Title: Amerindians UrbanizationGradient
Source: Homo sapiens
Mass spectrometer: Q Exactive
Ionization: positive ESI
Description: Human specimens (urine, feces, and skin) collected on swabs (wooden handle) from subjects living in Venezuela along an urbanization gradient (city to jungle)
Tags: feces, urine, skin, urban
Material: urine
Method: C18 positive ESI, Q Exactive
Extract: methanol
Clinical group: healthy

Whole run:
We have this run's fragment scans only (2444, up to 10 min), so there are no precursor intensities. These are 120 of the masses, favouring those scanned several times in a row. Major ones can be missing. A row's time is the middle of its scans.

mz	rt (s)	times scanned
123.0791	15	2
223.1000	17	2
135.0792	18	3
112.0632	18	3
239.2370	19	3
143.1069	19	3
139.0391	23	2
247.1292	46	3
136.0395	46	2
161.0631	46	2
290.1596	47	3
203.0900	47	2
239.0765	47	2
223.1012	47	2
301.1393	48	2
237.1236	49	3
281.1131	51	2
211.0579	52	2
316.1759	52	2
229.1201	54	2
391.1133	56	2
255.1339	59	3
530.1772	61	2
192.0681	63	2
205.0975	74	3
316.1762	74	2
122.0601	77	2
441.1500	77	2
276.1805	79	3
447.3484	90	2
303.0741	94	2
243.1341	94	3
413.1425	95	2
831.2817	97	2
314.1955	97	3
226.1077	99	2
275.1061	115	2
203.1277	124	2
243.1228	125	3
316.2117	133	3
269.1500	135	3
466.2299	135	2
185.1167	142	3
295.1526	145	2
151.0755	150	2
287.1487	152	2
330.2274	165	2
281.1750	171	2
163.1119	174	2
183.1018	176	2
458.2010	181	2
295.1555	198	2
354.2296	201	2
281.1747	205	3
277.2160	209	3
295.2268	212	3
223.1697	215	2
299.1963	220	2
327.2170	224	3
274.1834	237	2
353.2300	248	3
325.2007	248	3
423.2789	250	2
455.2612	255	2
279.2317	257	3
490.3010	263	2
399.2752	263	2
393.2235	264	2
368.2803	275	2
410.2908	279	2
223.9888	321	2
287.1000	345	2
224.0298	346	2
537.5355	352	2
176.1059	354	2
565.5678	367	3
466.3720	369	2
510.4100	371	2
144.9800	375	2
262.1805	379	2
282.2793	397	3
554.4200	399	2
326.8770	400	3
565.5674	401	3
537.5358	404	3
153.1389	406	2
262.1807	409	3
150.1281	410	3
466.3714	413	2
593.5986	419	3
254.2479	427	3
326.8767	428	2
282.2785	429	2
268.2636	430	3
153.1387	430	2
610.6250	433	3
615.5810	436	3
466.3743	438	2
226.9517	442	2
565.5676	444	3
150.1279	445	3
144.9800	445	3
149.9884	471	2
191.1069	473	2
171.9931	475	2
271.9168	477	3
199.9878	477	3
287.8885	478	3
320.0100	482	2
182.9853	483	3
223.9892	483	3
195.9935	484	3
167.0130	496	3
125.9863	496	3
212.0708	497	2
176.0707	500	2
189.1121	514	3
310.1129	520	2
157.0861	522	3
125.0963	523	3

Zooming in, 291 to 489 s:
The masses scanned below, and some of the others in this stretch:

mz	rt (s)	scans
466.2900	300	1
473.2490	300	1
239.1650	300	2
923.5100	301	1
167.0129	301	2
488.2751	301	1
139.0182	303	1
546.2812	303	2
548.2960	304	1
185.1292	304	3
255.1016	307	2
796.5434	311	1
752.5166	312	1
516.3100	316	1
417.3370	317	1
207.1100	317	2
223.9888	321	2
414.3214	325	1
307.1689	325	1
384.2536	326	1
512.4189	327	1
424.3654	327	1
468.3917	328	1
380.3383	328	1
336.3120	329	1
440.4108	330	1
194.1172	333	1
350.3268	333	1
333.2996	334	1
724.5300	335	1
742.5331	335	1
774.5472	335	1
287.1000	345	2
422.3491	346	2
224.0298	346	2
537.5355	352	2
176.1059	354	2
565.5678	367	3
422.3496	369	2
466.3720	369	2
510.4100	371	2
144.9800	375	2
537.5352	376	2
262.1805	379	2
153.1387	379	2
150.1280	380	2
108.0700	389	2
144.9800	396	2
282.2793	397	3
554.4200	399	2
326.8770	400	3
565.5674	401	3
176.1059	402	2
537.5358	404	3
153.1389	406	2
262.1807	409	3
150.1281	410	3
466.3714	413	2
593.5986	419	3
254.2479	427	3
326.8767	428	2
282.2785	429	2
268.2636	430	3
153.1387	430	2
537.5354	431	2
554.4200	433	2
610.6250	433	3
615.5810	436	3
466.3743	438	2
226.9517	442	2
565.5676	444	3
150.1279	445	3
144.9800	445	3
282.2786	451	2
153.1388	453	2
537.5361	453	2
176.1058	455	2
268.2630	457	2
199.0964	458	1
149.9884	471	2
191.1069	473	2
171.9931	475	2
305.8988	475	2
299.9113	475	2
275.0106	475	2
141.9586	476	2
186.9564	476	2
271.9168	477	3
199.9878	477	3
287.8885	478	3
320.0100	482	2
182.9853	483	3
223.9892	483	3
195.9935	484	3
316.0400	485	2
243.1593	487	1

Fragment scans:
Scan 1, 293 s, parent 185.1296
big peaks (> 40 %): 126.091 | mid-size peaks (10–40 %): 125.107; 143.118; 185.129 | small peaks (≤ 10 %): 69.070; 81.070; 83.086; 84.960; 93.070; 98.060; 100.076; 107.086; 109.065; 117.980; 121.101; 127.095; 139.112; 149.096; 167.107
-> C9H17N2O2+; most likely C9H16N2O2 as [M+H]+. No structure assigned.
Structure candidates for C9H16N2O2 [M+H]+, most likely first: 0.43 N-[3-(2-oxopyrrolidin-1-yl)propyl]acetamide, CC(=O)NCCCN1CCCC1=O; 0.57 none of these
Peak assignments: m/z 185.129 C9H17N2O2+ precursor; m/z 143.118 C7H15N2O+; m/z 126.091 C7H12NO+; m/z 125.107 C7H13N2+; m/z 100.076 C5H10NO+; m/z 98.060 C5H8NO+; m/z 83.086 C6H11+

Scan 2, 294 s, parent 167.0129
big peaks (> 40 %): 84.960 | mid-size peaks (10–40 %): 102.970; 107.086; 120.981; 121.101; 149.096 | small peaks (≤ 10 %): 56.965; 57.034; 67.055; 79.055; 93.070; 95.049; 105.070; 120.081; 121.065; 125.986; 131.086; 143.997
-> Probably not a sample metabolite as such: calcium adduct ion, CaC5H7N2O2+. A better scan would help confirm this.

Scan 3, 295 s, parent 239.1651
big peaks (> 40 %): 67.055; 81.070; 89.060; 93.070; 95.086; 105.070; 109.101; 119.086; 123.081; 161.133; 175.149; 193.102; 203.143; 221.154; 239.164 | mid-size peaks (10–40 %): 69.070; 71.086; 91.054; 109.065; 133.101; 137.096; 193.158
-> Composition C14H23O3+; not identified further.
Peak assignments: m/z 239.164 C14H23O3+ precursor; m/z 221.154 C14H21O2+; m/z 203.143 C14H19O+; m/z 193.158 C13H21O+; m/z 175.149 C13H19+; m/z 161.133 C12H17+; m/z 137.096 C9H13O+; m/z 133.101 C10H13+; m/z 123.081 C8H11O+; m/z 119.086 C9H11+; m/z 109.101 C8H13+; m/z 109.065 C7H9O+; m/z 105.070 C8H9+; m/z 95.086 C7H11+; m/z 93.070 C7H9+; m/z 91.054 C7H7+; m/z 81.070 C6H9+; m/z 71.086 C5H11+; m/z 69.070 C5H9+; m/z 67.055 C5H7+

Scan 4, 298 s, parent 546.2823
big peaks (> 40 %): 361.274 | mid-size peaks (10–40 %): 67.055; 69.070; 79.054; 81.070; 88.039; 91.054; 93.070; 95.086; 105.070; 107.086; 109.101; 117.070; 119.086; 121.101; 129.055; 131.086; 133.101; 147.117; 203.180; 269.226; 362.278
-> A weak lead: LPS 20:4, C26H44NO9P, [M+H]+.
Peak assignments: m/z 361.274 C23H37O3+; m/z 269.226 C20H29+; m/z 203.180 C15H23+; m/z 147.117 C11H15+; m/z 133.101 C10H13+; m/z 131.086 C10H11+; m/z 129.055 C6H9O3+; m/z 121.101 C9H13+; m/z 119.086 C9H11+; m/z 117.070 C9H9+; m/z 109.101 C8H13+; m/z 107.086 C8H11+; m/z 105.070 C8H9+; m/z 95.086 C7H11+; m/z 93.070 C7H9+; m/z 91.054 C7H7+; m/z 88.039 C3H6NO2+; m/z 81.070 C6H9+; m/z 79.054 C6H7+; m/z 69.070 C5H9+; m/z 67.055 C5H7+

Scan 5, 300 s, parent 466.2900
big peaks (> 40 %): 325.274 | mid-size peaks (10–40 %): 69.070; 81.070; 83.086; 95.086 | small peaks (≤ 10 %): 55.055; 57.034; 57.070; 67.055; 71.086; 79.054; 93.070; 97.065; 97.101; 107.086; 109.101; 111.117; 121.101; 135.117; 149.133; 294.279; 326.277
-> Composition C22H45NO7P+; not identified further. Likely class: Glycerophospholipids.
Peak assignments: m/z 325.274 C20H37O3+; m/z 135.117 C10H15+; m/z 121.101 C9H13+; m/z 109.101 C8H13+; m/z 107.086 C8H11+; m/z 97.101 C7H13+; m/z 95.086 C7H11+; m/z 93.070 C7H9+; m/z 83.086 C6H11+; m/z 81.070 C6H9+; m/z 69.070 C5H9+; m/z 67.055 C5H7+; m/z 57.070 C4H9+; m/z 57.034 C3H5O+; m/z 55.055 C4H7+

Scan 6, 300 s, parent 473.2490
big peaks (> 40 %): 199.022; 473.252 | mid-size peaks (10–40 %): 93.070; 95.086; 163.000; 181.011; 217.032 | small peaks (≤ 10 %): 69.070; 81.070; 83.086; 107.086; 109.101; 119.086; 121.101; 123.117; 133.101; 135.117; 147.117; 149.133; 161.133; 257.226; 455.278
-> C25H38NaO7+; most likely C25H38O7 as [M+Na]+. No structure assigned.
Structure candidates for C25H38O7 [M+Na]+, most likely first: 0.50 CC12C=CCC1C1CCC3CC(OC4OC(C(=O)O)C(O)C(O)C4O)CCC3(C)C1CC2; 0.50 none of these
Peak assignments: m/z 473.252 C25H38NaO7+ precursor; m/z 217.032 C6H10NaO7+; m/z 199.022 C6H8NaO6+; m/z 181.011 C6H6NaO5+; m/z 163.000 C6H4NaO4+; m/z 147.117 C11H15+; m/z 121.101 C9H13+; m/z 109.101 C8H13+; m/z 107.086 C8H11+; m/z 95.086 C7H11+; m/z 93.070 C7H9+; m/z 81.070 C6H9+

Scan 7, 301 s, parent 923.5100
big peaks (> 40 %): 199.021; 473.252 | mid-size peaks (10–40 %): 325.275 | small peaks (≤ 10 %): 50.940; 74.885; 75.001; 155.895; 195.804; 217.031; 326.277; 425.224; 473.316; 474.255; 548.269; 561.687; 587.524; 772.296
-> Appears at about the same time as scan 6, and together they fit one molecule, C25H38O7, as [M+Na]+ there and [2M+Na]+ here. That would make the ion C50H76NaO14+.
Peak assignments: m/z 325.275 C20H37O3+; m/z 199.021 C6H8NaO6+

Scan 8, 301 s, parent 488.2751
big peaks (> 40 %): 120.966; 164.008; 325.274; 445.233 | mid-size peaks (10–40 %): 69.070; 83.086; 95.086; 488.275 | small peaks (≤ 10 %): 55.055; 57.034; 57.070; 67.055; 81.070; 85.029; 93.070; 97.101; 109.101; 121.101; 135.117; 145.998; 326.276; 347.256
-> Composition C22H44NNaO7P+; not identified further. Likely class: Glycerophospholipids.
Peak assignments: m/z 488.275 C22H44NNaO7P+ precursor; m/z 445.233 C20H39NaO7P+; m/z 347.256 C20H36NaO3+; m/z 325.274 C20H37O3+; m/z 164.008 C2H8NNaO4P+; m/z 145.998 C2H6NNaO3P+; m/z 135.117 C10H15+; m/z 121.101 C9H13+; m/z 109.101 C8H13+; m/z 97.101 C7H13+; m/z 95.086 C7H11+; m/z 93.070 C7H9+; m/z 85.029 C4H5O2+; m/z 83.086 C6H11+; m/z 81.070 C6H9+; m/z 69.070 C5H9+; m/z 67.055 C5H7+; m/z 57.070 C4H9+; m/z 57.034 C3H5O+; m/z 55.055 C4H7+

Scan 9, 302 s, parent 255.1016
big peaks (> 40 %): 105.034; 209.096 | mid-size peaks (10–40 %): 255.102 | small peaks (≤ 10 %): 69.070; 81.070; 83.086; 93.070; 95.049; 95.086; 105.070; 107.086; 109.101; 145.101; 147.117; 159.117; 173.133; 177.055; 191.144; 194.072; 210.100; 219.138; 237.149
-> Likely Ketoprofen, CC(C(=O)O)c1cccc(C(=O)c2ccccc2)c1 (C16H14O3, [M+H]+). Likely class: Benzene and substituted derivatives.
Structure candidates for C16H14O3 [M+H]+, most likely first: 0.72 Ketoprofen, CC(C(=O)O)c1cccc(C(=O)c2ccccc2)c1; 0.28 none of these
Peak assignments: m/z 255.102 C16H15O3+ precursor; m/z 209.096 C15H13O+; m/z 177.055 C10H9O3+ (piece *C(=O)c1cccc(C(C)C(=O)O)c1); m/z 105.034 C7H5O+ benzoyl; m/z 81.070 C6H9+

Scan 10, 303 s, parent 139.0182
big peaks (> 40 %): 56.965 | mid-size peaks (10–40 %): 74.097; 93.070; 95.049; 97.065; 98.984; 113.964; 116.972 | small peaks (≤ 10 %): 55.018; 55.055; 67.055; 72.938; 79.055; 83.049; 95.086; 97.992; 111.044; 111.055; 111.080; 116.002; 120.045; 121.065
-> Probably not a sample metabolite as such: calcium adduct ion, CaC4H7N2O+.

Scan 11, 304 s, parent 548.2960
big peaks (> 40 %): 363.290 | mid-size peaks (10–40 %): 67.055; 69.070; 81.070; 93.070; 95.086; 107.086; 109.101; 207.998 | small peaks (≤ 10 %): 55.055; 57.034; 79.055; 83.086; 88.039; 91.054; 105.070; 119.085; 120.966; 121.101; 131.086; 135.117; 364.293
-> Tentative composition C26H47NO9P+. Likely class: Glycerophospholipids. A better scan would help confirm this.
Peak assignments: m/z 363.290 C23H39O3+; m/z 135.117 C10H15+; m/z 131.086 C10H11+; m/z 121.101 C9H13+; m/z 119.085 C9H11+; m/z 109.101 C8H13+; m/z 107.086 C8H11+; m/z 105.070 C8H9+; m/z 95.086 C7H11+; m/z 93.070 C7H9+; m/z 91.054 C7H7+; m/z 88.039 C3H6NO2+; m/z 83.086 C6H11+; m/z 81.070 C6H9+; m/z 79.055 C6H7+; m/z 69.070 C5H9+; m/z 67.055 C5H7+; m/z 57.034 C3H5O+; m/z 55.055 C4H7+

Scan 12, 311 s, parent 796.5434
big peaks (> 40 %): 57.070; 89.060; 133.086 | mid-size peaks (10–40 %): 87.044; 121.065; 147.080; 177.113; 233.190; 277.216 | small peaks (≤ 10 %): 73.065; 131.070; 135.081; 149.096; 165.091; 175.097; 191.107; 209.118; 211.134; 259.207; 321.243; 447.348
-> C40H78NO14+; most likely C40H74O14 as [M+NH4]+. No structure assigned. Likely class: Benzene and substituted derivatives.
Structure candidates for C40H74O14 [M+NH4]+, most likely first: 0.48 Triton X-100.13, CC(C)(C)CC(C)(C)c1ccc(OCCOCCOCCOCCOCCOCCOCCOCCOCCOCCOCCOCCOCCO)cc1; 0.15 CCCCCCCCc1ccc(OCCOCCOCCOCCOCCOCCOCCOCCOCCOCCOCCOCCOCCO)cc1; 0.37 none of these
Peak assignments: m/z 277.216 C18H29O2+; m/z 233.190 C16H25O+; m/z 177.113 C8H17O4+; m/z 175.097 C8H15O4+; m/z 165.091 C10H13O2+; m/z 149.096 C10H13O+; m/z 147.080 C10H11O+; m/z 133.086 C6H13O3+; m/z 131.070 C6H11O3+; m/z 121.065 C8H9O+; m/z 89.060 C4H9O2+; m/z 87.044 C4H7O2+; m/z 57.070 C4H9+

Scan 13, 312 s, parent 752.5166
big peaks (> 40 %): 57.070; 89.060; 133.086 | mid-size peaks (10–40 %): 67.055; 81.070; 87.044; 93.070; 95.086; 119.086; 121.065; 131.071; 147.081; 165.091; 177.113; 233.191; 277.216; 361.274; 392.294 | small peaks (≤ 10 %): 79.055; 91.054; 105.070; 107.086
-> C38H74NO13+; most likely C38H70O13 as [M+NH4]+. No structure assigned.
Structure candidates for C38H70O13 [M+NH4]+, most likely first: 0.48 CC(C)(C)CC(C)(C)c1ccc(OCCOCCOCCOCCOCCOCCOCCOCCOCCOCCOCCOCCO)cc1; 0.09 CCCCCCCCc1ccc(OCCOCCOCCOCCOCCOCCOCCOCCOCCOCCOCCOCCO)cc1; 0.43 none of these
Peak assignments: m/z 392.294 C27H38NO+; m/z 361.274 C23H37O3+; m/z 277.216 C18H29O2+; m/z 233.191 C16H25O+; m/z 177.113 C8H17O4+; m/z 165.091 C10H13O2+; m/z 147.081 C10H11O+; m/z 133.086 C6H13O3+; m/z 131.071 C6H11O3+; m/z 121.065 C8H9O+; m/z 119.086 C9H11+; m/z 107.086 C8H11+; m/z 105.070 C8H9+; m/z 95.086 C7H11+; m/z 93.070 C7H9+; m/z 91.054 C7H7+; m/z 89.060 C4H9O2+; m/z 87.044 C4H7O2+; m/z 81.070 C6H9+; m/z 79.055 C6H7+; m/z 67.055 C5H7+; m/z 57.070 C4H9+

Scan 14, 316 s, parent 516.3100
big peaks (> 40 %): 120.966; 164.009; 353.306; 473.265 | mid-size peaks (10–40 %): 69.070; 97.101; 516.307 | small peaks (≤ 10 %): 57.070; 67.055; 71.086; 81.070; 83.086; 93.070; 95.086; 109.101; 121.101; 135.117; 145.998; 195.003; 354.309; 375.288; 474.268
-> Composition C24H48NNaO7P+; not identified further. Likely class: Glycerophospholipids.
Peak assignments: m/z 516.307 C24H48NNaO7P+ precursor; m/z 473.265 C22H43NaO7P+; m/z 375.288 C22H40NaO3+; m/z 353.306 C22H41O3+; m/z 195.003 C3H9NaO6P+; m/z 164.009 C2H8NNaO4P+; m/z 145.998 C2H6NNaO3P+; m/z 109.101 C8H13+; m/z 97.101 C7H13+; m/z 95.086 C7H11+; m/z 93.070 C7H9+; m/z 83.086 C6H11+; m/z 81.070 C6H9+; m/z 69.070 C5H9+; m/z 67.055 C5H7+; m/z 57.070 C4H9+

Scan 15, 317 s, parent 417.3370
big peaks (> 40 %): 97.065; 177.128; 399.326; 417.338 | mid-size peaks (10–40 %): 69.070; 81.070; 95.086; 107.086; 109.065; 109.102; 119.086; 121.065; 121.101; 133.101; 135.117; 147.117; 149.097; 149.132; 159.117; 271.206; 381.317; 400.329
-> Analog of 7alpha-Hydroxy-4-cholesten-3-one (CC(C)CCCC(C)C1CCC2C3C(O)C=C4CC(=O)CCC4(C)C3CCC12C); mass difference +15.9949, +O. Formula C27H44O3, [M+H]+. Treat the relationship as a lead only.
Peak assignments: m/z 417.338 C27H45O3+ precursor; m/z 399.326 C27H43O2+; m/z 381.317 C27H41O+; m/z 271.206 C19H27O+; m/z 177.128 C12H17O+; m/z 159.117 C12H15+; m/z 149.097 C10H13O+; m/z 147.117 C11H15+; m/z 135.117 C10H15+; m/z 133.101 C10H13+; m/z 121.065 C8H9O+; m/z 119.086 C9H11+; m/z 109.065 C7H9O+; m/z 97.065 C6H9O+; m/z 95.086 C7H11+; m/z 81.070 C6H9+; m/z 69.070 C5H9+

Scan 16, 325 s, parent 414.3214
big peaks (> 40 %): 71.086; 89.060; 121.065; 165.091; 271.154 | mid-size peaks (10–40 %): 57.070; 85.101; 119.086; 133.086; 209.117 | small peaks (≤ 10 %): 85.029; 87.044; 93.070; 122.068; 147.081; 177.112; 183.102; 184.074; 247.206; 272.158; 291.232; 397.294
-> Tentatively nonoxynol 4, CCCCCCCCCc1ccc(OCCOCCOCCOCCO)cc1 or a related isomer (C23H40O5, [M+NH4]+).
Peak assignments: m/z 397.294 C23H41O5+; m/z 271.154 C14H23O5+; m/z 209.117 C12H17O3+; m/z 183.102 C10H15O3+; m/z 165.091 C10H13O2+; m/z 147.081 C10H11O+; m/z 121.065 C8H9O+; m/z 119.086 C9H11+; m/z 93.070 C7H9+; m/z 85.101 C6H13+; m/z 85.029 C4H5O2+; m/z 71.086 C5H11+; m/z 57.070 C4H9+

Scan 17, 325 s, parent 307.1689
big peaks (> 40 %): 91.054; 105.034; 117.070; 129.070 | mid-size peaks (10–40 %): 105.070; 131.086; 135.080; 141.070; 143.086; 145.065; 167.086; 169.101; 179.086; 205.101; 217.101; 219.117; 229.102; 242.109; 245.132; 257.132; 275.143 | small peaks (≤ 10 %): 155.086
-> C21H23O2+; most likely C21H22O2 as [M+H]+. No structure assigned.
Peak assignments: m/z 275.143 C20H19O+; m/z 257.132 C20H17+; m/z 245.132 C19H17+; m/z 242.109 C19H14+•; m/z 229.102 C18H13+; m/z 219.117 C17H15+; m/z 217.101 C17H13+; m/z 205.101 C16H13+; m/z 179.086 C14H11+; m/z 169.101 C13H13+; m/z 167.086 C13H11+; m/z 155.086 C12H11+; m/z 145.065 C10H9O+; m/z 143.086 C11H11+; m/z 141.070 C11H9+; m/z 135.080 C9H11O+; m/z 131.086 C10H11+; m/z 129.070 C10H9+; m/z 117.070 C9H9+; m/z 105.070 C8H9+; m/z 105.034 C7H5O+; m/z 91.054 C7H7+

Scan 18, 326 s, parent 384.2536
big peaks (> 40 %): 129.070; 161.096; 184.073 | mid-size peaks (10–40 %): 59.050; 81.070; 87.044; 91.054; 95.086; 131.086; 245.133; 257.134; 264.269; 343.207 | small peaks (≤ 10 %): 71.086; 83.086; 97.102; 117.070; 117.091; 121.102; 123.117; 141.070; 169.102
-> By mass alone: 169.102 C13H13+, 141.070 C11H9+, 131.086 C10H11+, 129.070 C10H9+, 123.117 C9H15+, 121.102 C9H13+, 117.070 C9H9+, 97.102 C7H13+, 95.086 C7H11+, 91.054 C7H7+, 87.044 C4H7O2+, 83.086 C6H11+, 81.070 C6H9+, 71.086 C5H11+, 59.050 C3H7O+. Formula: undetermined. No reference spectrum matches.

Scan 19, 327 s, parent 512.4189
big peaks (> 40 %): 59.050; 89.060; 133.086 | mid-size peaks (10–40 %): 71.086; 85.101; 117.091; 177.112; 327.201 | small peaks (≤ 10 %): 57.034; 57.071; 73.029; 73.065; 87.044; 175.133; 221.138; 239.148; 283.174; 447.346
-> C26H58NO8+; most likely C26H54O8 as [M+NH4]+. No structure assigned. Likely class: Organooxygen compounds.
Structure candidates for C26H54O8 [M+NH4]+, most likely first: 0.47 Dodecylheptaglycol, CCCCCCCCCCCCOCCOCCOCCOCCOCCOCCOCCO; 0.03 CCCCCCCCCCC(C)OCCOCCOCCOCCOCCOCCOCCO (in silico); 0.50 none of these
Peak assignments: m/z 327.201 C14H31O8+; m/z 177.112 C8H17O4+; m/z 175.133 C9H19O3+; m/z 133.086 C6H13O3+; m/z 117.091 C6H13O2+; m/z 89.060 C4H9O2+; m/z 87.044 C4H7O2+; m/z 85.101 C6H13+; m/z 73.029 C3H5O2+; m/z 71.086 C5H11+; m/z 59.050 C3H7O+; m/z 57.071 C4H9+; m/z 57.034 C3H5O+

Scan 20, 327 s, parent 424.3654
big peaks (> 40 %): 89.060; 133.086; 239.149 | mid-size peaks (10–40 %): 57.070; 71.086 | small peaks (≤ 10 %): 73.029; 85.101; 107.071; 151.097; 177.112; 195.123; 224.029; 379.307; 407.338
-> Likely Laureth-5, CCCCCCCCCCCCOCCOCCOCCOCCOCCO or a close isomer (C22H46O6, [M+NH4]+). Likely class: Organooxygen compounds.
Structure candidates for C22H46O6 [M+NH4]+, most likely first: 0.48 Laureth-5, CCCCCCCCCCCCOCCOCCOCCOCCOCCO; 0.17 CCCCCCCCCCC(C)OCCOCCOCCOCCOCCO; 0.09 CCCCCCCCCC(CC)OCCOCCOCCOCCOCCO; 0.04 CCCCCCCC(CCCC)OCCOCCOCCOCCOCCO; 0.22 none of these
Peak assignments: m/z 407.338 C22H47O6+; m/z 239.149 C10H23O6+; m/z 195.123 C8H19O5+; m/z 151.097 C6H15O4+; m/z 85.101 C6H13+; m/z 73.029 C3H5O2+; m/z 71.086 C5H11+; m/z 57.070 C4H9+

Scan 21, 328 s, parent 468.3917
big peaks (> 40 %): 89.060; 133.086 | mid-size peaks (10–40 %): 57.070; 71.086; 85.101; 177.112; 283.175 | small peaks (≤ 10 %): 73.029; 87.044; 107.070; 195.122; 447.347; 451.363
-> C24H54NO7+; most likely C24H50O7 as [M+NH4]+. No structure assigned. Likely class: Organooxygen compounds.
Structure candidates for C24H50O7 [M+NH4]+, most likely first: 0.38 Hexaethylene glycol monododecyl ether, CCCCCCCCCCCCOCCOCCOCCOCCOCCOCCO; 0.05 CCCCCCCCCCC(C)OCCOCCOCCOCCOCCOCCO (in silico); 0.57 none of these
Peak assignments: m/z 451.363 C24H51O7+; m/z 283.175 C12H27O7+; m/z 87.044 C4H7O2+; m/z 85.101 C6H13+; m/z 73.029 C3H5O2+; m/z 71.086 C5H11+; m/z 57.070 C4H9+

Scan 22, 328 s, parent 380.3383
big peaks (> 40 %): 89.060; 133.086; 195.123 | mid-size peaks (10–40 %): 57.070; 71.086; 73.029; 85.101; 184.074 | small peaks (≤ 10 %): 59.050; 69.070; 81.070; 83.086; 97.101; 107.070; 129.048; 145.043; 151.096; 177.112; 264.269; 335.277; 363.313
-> Likely 3,6,9,12-Tetraoxatetracosan-1-ol, CCCCCCCCCCCCOCCOCCOCCOCCO or a close isomer (C20H42O5, [M+NH4]+). Likely class: Organooxygen compounds.
Peak assignments: m/z 363.313 C20H43O5+; m/z 264.269 C18H34N+; m/z 195.123 C8H19O5+; m/z 151.096 C6H15O4+; m/z 107.070 C4H11O3+; m/z 85.101 C6H13+; m/z 83.086 C6H11+; m/z 73.029 C3H5O2+; m/z 71.086 C5H11+; m/z 59.050 C3H7O+; m/z 57.070 C4H9+

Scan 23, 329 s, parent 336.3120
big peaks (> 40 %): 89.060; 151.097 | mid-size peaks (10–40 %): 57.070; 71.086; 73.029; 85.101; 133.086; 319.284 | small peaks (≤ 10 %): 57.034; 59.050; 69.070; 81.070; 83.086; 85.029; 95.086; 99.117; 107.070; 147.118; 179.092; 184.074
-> Likely Triethylene Glycol Monododecyl Ether, CCCCCCCCCCCCOCCOCCOCCO or a close isomer (C18H38O4, [M+NH4]+). Likely class: Organooxygen compounds.
Peak assignments: m/z 319.284 C18H39O4+; m/z 151.097 C6H15O4+; m/z 107.070 C4H11O3+; m/z 99.117 C7H15+; m/z 95.086 C7H11+; m/z 85.101 C6H13+; m/z 85.029 C4H5O2+; m/z 81.070 C6H9+; m/z 73.029 C3H5O2+; m/z 71.086 C5H11+; m/z 69.070 C5H9+; m/z 59.050 C3H7O+; m/z 57.070 C4H9+

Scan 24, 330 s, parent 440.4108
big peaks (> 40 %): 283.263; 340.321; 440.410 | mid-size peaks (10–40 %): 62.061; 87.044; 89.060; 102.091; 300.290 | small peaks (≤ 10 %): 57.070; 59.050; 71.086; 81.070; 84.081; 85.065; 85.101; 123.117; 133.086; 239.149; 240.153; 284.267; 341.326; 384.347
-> C27H54NO3+; most likely C27H53NO3 as [M+H]+. No structure assigned.
Structure candidates for C27H53NO3 [M+H]+, most likely first: 0.13 CCCCCCCCCCCCCCCC(=O)OCCN1C(C)(C)CC(O)CC1(C)C (in silico); 0.87 none of these
Peak assignments: m/z 440.410 C27H54NO3+ precursor; m/z 340.321 C21H42NO2+; m/z 300.290 C18H38NO2+; m/z 283.263 C18H35O2+; m/z 123.117 C9H15+; m/z 102.091 C5H12NO+; m/z 87.044 C4H7O2+; m/z 85.101 C6H13+; m/z 85.065 C5H9O+; m/z 84.081 C5H10N+; m/z 81.070 C6H9+; m/z 71.086 C5H11+; m/z 62.061 C2H8NO+; m/z 59.050 C3H7O+; m/z 57.070 C4H9+

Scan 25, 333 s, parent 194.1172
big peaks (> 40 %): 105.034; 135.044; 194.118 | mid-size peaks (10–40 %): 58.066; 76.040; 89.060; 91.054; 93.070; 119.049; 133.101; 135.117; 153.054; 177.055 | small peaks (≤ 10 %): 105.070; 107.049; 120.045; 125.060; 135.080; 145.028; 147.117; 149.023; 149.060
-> Tentative composition C11H16NO2+.
Peak assignments: m/z 194.118 C11H16NO2+ precursor; m/z 149.060 C9H9O2+; m/z 135.117 C10H15+; m/z 135.080 C9H11O+; m/z 135.044 C8H7O2+; m/z 133.101 C10H13+; m/z 125.060 C7H9O2+; m/z 120.045 C7H6NO+; m/z 119.049 C8H7O+; m/z 107.049 C7H7O+; m/z 105.070 C8H9+; m/z 105.034 C7H5O+; m/z 93.070 C7H9+; m/z 91.054 C7H7+; m/z 76.040 C2H6NO2+; m/z 58.066 C3H8N+

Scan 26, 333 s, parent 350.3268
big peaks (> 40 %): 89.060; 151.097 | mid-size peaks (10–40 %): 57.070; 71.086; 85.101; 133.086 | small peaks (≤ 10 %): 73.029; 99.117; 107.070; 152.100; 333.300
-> Tentatively 2-[2-(2-tridecoxyethoxy)ethoxy]ethanol, CCCCCCCCCCCCCOCCOCCOCCO or a related isomer (C19H40O4, [M+NH4]+). Likely class: Organooxygen compounds.
Peak assignments: m/z 333.300 C19H41O4+; m/z 151.097 C6H15O4+; m/z 107.070 C4H11O3+; m/z 85.101 C6H13+; m/z 71.086 C5H11+; m/z 57.070 C4H9+

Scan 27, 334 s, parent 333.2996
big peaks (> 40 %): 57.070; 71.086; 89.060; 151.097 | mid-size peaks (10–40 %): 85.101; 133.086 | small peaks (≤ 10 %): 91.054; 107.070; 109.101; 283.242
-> Comes out with scan 26, and together they fit one molecule, C19H40O4, as [M+NH4]+ there and [M+H]+ here. Tentatively 2-[2-(2-tridecoxyethoxy)ethoxy]ethanol, CCCCCCCCCCCCCOCCOCCOCCO or a related isomer (C19H40O4, [M+H]+).
Peak assignments: m/z 151.097 C6H15O4+; m/z 107.070 C4H11O3+; m/z 85.101 C6H13+; m/z 71.086 C5H11+; m/z 57.070 C4H9+

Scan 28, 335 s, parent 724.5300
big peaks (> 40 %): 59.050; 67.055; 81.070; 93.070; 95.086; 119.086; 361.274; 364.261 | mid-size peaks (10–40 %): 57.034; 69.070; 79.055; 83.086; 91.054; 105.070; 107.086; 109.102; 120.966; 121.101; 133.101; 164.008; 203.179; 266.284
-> Tentative composition C41H75NO7P+.
Peak assignments: m/z 364.261 C18H39NO4P+; m/z 361.274 C23H37O3+; m/z 266.284 C18H36N+; m/z 203.179 C15H23+; m/z 133.101 C10H13+; m/z 121.101 C9H13+; m/z 119.086 C9H11+; m/z 109.102 C8H13+; m/z 107.086 C8H11+; m/z 105.070 C8H9+; m/z 95.086 C7H11+; m/z 93.070 C7H9+; m/z 91.054 C7H7+; m/z 83.086 C6H11+; m/z 81.070 C6H9+; m/z 79.055 C6H7+; m/z 69.070 C5H9+; m/z 67.055 C5H7+; m/z 59.050 C3H7O+; m/z 57.034 C3H5O+

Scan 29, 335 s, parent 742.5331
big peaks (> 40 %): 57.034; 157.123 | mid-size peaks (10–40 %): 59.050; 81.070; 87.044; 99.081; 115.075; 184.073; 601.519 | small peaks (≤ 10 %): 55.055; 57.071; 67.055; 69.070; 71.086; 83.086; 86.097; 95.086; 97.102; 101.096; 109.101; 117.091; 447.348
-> By mass alone: 95.086 C7H11+, 87.044 C4H7O2+, 81.070 C6H9+, 69.070 C5H9+, 67.055 C5H7+, 59.050 C3H7O+, 57.034 C3H5O+. Formula: undetermined. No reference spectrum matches.

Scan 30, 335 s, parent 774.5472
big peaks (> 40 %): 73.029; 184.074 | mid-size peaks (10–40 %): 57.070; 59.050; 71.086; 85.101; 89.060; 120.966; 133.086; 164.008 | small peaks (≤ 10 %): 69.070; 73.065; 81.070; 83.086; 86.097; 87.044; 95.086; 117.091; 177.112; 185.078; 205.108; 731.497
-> Tentative composition C45H77NO7P+. Likely class: Glycerophospholipids. A better scan would help confirm this.
Peak assignments: m/z 184.074 C5H15NO4P+; m/z 117.091 C6H13O2+; m/z 95.086 C7H11+; m/z 87.044 C4H7O2+; m/z 86.097 C5H12N+; m/z 85.101 C6H13+; m/z 83.086 C6H11+; m/z 81.070 C6H9+; m/z 73.065 C4H9O+; m/z 73.029 C3H5O2+; m/z 71.086 C5H11+; m/z 69.070 C5H9+; m/z 59.050 C3H7O+; m/z 57.070 C4H9+

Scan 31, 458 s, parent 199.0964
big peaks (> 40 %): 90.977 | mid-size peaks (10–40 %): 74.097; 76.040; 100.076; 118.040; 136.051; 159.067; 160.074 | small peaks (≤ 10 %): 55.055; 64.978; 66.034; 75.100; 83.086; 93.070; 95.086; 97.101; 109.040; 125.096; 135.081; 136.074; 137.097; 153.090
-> Tentative composition C10H15O4+. Much of the strong signal is not assigned to this ion.

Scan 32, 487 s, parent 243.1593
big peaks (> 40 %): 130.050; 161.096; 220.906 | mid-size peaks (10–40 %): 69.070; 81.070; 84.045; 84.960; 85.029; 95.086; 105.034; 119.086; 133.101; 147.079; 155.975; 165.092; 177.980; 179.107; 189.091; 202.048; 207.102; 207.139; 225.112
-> Mass differences fit 2 H2O to 207.139. By mass alone: 95.086 C7H11+, 85.029 C4H5O2+, 81.070 C6H9+, 69.070 C5H9+. Formula: undetermined. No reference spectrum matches.

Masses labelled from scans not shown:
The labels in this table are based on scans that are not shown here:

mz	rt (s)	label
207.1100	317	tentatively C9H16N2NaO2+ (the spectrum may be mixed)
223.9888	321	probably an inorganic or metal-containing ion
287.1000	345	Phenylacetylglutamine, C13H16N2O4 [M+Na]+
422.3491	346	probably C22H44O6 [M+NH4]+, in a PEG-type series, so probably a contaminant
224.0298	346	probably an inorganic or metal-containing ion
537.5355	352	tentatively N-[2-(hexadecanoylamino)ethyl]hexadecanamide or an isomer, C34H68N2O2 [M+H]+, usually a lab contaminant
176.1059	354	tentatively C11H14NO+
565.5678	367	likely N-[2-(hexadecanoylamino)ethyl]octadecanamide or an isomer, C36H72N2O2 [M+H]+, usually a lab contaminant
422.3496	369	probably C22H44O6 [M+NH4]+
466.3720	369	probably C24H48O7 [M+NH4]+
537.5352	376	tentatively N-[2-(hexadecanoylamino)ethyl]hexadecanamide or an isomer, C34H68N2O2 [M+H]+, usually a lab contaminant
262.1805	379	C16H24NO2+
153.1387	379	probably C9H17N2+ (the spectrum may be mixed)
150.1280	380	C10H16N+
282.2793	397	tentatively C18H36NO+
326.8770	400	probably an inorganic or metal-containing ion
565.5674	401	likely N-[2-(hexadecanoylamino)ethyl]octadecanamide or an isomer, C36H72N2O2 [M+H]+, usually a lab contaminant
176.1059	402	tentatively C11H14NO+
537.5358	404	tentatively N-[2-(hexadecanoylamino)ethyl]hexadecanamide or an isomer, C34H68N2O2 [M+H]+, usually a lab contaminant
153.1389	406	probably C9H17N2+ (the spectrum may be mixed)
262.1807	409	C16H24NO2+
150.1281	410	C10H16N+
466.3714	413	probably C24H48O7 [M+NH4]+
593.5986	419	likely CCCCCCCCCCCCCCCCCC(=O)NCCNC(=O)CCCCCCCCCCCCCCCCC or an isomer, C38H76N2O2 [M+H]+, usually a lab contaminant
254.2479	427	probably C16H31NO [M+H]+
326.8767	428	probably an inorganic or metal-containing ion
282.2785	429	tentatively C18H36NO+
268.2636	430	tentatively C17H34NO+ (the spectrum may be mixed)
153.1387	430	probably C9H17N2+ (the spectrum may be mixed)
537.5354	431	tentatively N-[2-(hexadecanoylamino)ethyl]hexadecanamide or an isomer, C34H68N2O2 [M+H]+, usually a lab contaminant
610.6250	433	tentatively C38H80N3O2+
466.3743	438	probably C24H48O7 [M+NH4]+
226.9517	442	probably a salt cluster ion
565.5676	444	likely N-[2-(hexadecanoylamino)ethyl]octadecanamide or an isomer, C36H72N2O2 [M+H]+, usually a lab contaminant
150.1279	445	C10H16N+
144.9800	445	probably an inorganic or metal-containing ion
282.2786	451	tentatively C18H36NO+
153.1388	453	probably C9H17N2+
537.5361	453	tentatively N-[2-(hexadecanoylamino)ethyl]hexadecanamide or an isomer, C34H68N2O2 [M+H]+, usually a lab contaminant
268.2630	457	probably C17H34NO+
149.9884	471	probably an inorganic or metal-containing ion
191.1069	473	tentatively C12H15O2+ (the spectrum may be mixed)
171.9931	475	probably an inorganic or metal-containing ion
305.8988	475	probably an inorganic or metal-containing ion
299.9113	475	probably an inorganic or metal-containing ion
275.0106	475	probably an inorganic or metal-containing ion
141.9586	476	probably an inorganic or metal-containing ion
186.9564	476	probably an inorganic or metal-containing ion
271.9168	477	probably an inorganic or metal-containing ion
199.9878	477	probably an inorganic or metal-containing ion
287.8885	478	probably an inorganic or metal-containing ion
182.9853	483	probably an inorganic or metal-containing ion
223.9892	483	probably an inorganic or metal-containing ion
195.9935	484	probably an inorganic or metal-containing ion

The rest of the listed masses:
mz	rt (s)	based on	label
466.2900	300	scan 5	C22H45NO7P+
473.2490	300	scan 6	probably C25H38O7 [M+Na]+
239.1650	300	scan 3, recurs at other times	C14H23O3+ (perhaps background, or a peak's tail)
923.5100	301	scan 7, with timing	probably [2M+Na]+ of the molecule that gives 473.2490 (C25H38O7)
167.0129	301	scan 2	probably a calcium adduct ion
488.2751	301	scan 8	C22H44NNaO7P+
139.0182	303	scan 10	probably a calcium adduct ion
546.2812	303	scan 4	tentatively LPS 20:4, C26H44NO9P [M+H]+
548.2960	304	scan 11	tentatively C26H47NO9P+
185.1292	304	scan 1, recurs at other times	probably C9H16N2O2 [M+H]+ (perhaps background, or a peak's tail)
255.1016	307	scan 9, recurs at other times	likely Ketoprofen, C16H14O3 [M+H]+ (perhaps background, or a peak's tail)
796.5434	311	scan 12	probably C40H74O14 [M+NH4]+, in a PEG-type series, so probably a contaminant
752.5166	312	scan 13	probably C38H70O13 [M+NH4]+, in a PEG-type series, so probably a contaminant
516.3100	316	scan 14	C24H48NNaO7P+
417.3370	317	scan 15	probably C27H44O3 [M+H]+
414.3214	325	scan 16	tentatively nonoxynol 4 or an isomer, C23H40O5 [M+NH4]+, usually a lab contaminant
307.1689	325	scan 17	probably C21H22O2 [M+H]+
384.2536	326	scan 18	unknown
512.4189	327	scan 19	probably C26H54O8 [M+NH4]+, in a PEG-type series, so probably a contaminant
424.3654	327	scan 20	likely Laureth-5 or an isomer, C22H46O6 [M+NH4]+, usually a lab contaminant
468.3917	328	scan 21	probably C24H50O7 [M+NH4]+, in a PEG-type series, so probably a contaminant
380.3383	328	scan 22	likely 3,6,9,12-Tetraoxatetracosan-1-ol or an isomer, C20H42O5 [M+NH4]+, usually a lab contaminant
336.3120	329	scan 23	likely Triethylene Glycol Monododecyl Ether or an isomer, C18H38O4 [M+NH4]+, usually a lab contaminant
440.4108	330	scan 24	probably C27H53NO3 [M+H]+
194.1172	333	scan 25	tentatively C11H16NO2+
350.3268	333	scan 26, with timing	probably [M+NH4]+ of the molecule that gives 333.2996 (tentatively 2-[2-(2-tridecoxyethoxy)ethoxy]ethanol or an isomer), usually a lab contaminant
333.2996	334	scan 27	tentatively 2-[2-(2-tridecoxyethoxy)ethoxy]ethanol or an isomer, C19H40O4 [M+H]+, usually a lab contaminant
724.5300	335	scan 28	tentatively C41H75NO7P+
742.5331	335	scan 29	unknown
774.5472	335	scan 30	tentatively C45H77NO7P+
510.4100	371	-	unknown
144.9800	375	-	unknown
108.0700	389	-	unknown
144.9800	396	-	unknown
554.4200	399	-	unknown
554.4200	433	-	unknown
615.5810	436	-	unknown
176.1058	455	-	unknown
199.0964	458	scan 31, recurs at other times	tentatively C10H15O4+ (the spectrum may be mixed) (perhaps background, or a peak's tail)
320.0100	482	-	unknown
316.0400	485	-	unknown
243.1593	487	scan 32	unknown

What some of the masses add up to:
- At 300 s, 2 masses probably come from one molecule, C25H38O7: 473.2490 [M+Na]+ and 923.5100 [2M+Na]+.
- At 334 s, 2 masses probably come from one molecule, tentatively 2-[2-(2-tridecoxyethoxy)ethoxy]ethanol or an isomer (C19H40O4), usually a lab contaminant: 333.2996 [M+H]+ and 350.3268 [M+NH4]+.